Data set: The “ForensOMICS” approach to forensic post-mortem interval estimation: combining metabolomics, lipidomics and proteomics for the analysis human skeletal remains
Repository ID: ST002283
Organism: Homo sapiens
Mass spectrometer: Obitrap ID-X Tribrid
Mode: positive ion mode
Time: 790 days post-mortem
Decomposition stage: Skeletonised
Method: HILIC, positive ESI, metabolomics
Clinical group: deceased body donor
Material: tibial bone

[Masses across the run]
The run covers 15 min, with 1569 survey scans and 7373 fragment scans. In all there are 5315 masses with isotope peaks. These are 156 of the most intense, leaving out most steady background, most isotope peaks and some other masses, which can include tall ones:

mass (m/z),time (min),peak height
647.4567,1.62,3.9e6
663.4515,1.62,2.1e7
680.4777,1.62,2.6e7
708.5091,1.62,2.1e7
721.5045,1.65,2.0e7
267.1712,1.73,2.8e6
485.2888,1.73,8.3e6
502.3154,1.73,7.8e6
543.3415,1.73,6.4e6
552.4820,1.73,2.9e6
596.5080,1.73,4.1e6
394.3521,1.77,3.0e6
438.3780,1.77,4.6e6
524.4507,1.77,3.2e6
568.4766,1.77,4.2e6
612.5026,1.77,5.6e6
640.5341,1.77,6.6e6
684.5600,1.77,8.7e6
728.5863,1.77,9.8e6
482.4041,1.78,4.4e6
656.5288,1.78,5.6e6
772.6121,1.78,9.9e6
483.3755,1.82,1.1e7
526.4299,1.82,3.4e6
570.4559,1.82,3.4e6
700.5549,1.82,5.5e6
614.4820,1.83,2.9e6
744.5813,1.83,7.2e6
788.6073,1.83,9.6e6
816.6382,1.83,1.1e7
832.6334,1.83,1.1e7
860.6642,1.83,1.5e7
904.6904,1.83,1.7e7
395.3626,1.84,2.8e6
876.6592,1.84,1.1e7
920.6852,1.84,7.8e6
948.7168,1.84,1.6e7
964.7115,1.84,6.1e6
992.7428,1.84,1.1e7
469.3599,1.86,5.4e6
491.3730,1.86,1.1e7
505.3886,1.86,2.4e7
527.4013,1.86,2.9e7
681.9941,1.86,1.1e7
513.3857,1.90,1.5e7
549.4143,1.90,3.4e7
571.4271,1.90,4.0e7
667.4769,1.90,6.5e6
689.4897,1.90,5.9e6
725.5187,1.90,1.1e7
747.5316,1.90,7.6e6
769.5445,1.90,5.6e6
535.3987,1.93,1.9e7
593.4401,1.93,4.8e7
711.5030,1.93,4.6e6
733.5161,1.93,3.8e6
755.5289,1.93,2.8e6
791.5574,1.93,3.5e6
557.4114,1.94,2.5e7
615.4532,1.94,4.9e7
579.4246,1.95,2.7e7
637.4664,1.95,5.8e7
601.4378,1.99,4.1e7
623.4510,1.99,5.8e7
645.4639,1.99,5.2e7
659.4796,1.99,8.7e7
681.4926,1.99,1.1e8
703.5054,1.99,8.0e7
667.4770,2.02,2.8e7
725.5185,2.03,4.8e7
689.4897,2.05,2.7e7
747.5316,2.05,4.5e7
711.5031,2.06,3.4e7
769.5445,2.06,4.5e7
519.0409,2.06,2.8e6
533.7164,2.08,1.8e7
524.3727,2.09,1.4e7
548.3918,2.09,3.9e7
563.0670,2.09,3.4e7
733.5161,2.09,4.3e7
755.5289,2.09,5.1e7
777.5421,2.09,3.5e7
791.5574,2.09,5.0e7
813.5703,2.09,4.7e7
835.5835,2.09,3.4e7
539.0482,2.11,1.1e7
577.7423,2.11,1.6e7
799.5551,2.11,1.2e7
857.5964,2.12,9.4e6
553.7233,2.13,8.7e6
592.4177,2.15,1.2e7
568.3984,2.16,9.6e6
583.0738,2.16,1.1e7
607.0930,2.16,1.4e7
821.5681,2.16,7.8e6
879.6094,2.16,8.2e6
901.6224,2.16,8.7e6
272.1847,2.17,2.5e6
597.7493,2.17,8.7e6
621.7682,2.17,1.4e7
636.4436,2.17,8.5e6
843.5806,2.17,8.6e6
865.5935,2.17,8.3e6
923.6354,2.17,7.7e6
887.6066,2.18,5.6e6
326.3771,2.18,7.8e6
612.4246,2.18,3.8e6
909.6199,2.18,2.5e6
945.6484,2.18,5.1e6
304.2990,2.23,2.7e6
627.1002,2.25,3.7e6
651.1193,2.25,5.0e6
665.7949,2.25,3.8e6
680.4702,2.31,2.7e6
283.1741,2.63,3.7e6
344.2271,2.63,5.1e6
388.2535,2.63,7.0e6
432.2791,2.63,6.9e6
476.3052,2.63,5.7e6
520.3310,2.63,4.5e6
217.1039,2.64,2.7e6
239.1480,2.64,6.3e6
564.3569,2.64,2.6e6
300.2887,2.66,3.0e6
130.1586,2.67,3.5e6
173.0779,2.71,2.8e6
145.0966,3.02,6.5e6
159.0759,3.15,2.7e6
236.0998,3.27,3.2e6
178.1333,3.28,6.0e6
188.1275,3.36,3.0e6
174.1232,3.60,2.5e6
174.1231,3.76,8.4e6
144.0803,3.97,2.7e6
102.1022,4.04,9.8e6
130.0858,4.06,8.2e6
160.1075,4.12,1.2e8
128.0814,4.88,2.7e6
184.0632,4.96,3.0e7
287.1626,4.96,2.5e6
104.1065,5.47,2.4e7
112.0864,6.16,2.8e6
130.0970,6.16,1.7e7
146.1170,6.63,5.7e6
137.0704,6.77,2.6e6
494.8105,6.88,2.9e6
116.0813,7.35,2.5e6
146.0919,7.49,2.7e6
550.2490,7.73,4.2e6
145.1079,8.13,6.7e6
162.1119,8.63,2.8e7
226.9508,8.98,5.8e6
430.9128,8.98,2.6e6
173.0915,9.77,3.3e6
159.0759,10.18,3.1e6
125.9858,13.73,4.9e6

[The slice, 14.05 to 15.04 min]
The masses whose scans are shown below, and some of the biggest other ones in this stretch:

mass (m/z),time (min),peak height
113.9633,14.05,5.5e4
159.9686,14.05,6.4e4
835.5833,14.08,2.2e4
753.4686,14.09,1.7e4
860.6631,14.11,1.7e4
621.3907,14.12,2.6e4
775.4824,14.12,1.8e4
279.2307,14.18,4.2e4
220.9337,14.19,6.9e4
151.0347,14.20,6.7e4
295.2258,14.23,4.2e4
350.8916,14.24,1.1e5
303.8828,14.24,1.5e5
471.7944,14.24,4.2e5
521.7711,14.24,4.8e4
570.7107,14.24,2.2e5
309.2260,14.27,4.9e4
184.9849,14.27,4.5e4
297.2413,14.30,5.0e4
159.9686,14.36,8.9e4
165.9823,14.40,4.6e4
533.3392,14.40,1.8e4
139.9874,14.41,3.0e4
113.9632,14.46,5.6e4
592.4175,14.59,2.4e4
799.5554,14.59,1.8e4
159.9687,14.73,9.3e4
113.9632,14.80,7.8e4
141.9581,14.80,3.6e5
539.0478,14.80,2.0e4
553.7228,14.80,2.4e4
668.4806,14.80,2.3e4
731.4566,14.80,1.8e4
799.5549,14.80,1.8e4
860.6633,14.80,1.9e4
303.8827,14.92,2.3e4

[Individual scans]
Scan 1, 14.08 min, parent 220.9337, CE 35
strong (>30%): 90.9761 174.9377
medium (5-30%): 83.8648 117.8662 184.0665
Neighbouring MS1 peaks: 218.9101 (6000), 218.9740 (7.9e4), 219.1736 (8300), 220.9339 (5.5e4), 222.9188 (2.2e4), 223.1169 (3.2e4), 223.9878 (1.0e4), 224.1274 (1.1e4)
Reads as inorganic or metal-containing ion.

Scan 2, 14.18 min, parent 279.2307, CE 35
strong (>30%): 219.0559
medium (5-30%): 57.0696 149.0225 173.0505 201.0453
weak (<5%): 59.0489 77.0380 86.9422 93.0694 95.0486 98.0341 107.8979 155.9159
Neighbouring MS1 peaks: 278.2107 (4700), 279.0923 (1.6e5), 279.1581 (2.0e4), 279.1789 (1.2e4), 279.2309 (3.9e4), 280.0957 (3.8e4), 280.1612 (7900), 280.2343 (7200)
Tentative composition C18H31O2+. The call may need more than this one scan. Much of the strong signal is not assigned to this ion. The spectrum may be mixed.

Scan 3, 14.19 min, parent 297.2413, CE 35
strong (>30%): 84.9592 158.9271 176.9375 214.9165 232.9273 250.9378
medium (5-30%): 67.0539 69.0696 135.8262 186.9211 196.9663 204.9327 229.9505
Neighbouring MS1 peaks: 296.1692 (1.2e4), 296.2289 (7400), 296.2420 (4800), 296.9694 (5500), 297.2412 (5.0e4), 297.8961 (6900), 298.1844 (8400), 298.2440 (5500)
Reads as inorganic or metal-containing ion.

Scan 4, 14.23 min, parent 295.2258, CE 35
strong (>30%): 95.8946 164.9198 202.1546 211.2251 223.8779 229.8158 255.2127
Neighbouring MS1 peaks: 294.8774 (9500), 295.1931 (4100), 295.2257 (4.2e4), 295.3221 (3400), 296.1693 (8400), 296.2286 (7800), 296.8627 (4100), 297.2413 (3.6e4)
Composition C18H31O3+; not identified further. A better scan would help confirm this. Much of the strong signal is not assigned to this ion.

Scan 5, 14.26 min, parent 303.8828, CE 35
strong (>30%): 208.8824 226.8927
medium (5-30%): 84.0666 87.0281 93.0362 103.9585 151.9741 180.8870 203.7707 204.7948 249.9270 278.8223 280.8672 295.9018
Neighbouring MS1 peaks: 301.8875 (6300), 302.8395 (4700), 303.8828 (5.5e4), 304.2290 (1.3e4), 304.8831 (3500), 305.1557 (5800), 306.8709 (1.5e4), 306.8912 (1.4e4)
Reads as inorganic or metal-containing ion.

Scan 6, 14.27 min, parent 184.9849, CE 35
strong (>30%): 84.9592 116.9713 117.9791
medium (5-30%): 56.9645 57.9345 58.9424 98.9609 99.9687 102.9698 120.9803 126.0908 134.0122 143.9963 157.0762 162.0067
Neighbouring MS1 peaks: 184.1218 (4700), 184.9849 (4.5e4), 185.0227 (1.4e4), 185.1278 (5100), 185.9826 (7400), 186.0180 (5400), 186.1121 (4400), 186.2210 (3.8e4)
Reads as inorganic or metal-containing ion.

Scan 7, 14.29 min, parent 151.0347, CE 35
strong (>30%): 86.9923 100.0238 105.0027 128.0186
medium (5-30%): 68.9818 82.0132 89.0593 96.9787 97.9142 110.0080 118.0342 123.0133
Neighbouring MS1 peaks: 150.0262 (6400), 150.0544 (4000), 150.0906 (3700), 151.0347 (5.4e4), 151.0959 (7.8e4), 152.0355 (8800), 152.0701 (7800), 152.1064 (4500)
Reads as magnesium adduct ion (MgC5H7N2O2+). The spectrum may be mixed.

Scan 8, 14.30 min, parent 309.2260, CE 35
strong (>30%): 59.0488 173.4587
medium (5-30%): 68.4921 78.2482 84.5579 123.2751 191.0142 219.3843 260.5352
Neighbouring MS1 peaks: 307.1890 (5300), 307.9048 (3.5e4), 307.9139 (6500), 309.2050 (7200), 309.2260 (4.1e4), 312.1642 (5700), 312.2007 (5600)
Composition C15H33O6+; not identified further. A better scan would help confirm this. Much of the strong signal is not assigned to this ion.

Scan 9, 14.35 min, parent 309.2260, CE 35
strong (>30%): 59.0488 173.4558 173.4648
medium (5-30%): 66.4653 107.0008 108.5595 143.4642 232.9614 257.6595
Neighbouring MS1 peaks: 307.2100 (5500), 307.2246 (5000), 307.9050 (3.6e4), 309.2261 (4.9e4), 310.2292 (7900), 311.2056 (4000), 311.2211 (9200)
Tentatively PPG (5), CC(O)COC(C)COC(C)COC(C)COC(C)CO or a related isomer (C15H32O6, [M+H]+). Much of the strong signal is not assigned to this ion.

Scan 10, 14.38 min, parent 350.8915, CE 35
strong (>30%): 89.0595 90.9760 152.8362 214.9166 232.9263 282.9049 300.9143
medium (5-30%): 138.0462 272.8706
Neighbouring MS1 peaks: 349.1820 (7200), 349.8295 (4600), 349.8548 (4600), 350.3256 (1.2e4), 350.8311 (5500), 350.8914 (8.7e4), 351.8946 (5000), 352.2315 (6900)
Reads as inorganic or metal-containing ion.

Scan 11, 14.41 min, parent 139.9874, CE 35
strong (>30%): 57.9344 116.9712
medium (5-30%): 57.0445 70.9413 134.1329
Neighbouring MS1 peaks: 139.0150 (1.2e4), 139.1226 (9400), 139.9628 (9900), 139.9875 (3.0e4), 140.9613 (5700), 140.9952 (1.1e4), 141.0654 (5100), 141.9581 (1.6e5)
Reads as inorganic or metal-containing ion.

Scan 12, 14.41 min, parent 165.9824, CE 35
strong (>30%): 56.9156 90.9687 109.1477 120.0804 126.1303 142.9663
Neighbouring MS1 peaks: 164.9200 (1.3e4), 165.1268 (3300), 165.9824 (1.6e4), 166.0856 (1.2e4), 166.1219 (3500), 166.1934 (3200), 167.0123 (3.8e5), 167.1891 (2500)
Reads as inorganic or metal-containing ion. A better scan would help confirm this. The spectrum may be mixed.

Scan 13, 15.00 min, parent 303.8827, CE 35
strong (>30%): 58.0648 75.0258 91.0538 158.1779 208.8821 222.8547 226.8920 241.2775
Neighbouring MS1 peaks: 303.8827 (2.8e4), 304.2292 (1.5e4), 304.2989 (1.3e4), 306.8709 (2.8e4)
Reads as inorganic or metal-containing ion. A better scan would help confirm this. The spectrum may be mixed.

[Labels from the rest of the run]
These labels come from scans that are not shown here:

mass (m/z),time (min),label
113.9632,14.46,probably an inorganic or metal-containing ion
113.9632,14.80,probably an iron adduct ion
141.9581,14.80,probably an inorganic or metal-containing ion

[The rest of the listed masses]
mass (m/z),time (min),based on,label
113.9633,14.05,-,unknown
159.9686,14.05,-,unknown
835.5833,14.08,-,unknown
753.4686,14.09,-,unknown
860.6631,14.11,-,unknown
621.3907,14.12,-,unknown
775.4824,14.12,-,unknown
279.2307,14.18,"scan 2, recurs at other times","tentatively C18H31O2+ (the spectrum may be mixed) (perhaps background, or a peak's tail)"
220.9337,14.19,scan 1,probably an inorganic or metal-containing ion
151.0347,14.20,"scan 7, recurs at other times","probably a magnesium adduct ion (perhaps background, or a peak's tail)"
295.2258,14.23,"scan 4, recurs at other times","probably C18H31O3+ (the spectrum may be mixed) (perhaps background, or a peak's tail)"
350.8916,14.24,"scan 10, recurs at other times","probably an inorganic or metal-containing ion (perhaps background, or a peak's tail)"
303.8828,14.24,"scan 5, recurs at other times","probably an inorganic or metal-containing ion (perhaps background, or a peak's tail)"
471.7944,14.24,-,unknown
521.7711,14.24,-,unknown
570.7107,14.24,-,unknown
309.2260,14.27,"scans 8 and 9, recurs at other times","tentatively PPG (5) or an isomer, C15H32O6 [M+H]+ (the spectrum may be mixed), usually a lab contaminant (perhaps background, or a peak's tail)"
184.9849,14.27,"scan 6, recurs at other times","probably an inorganic or metal-containing ion (perhaps background, or a peak's tail)"
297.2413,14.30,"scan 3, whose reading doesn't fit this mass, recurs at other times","unknown (perhaps background, or a peak's tail)"
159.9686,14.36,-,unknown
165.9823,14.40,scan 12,probably an inorganic or metal-containing ion
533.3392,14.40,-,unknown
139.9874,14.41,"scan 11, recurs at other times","probably an inorganic or metal-containing ion (perhaps background, or a peak's tail)"
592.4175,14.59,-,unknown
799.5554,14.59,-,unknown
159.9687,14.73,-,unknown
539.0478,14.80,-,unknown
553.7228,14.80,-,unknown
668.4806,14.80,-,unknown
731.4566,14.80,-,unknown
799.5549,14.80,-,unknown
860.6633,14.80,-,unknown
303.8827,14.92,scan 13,probably an inorganic or metal-containing ion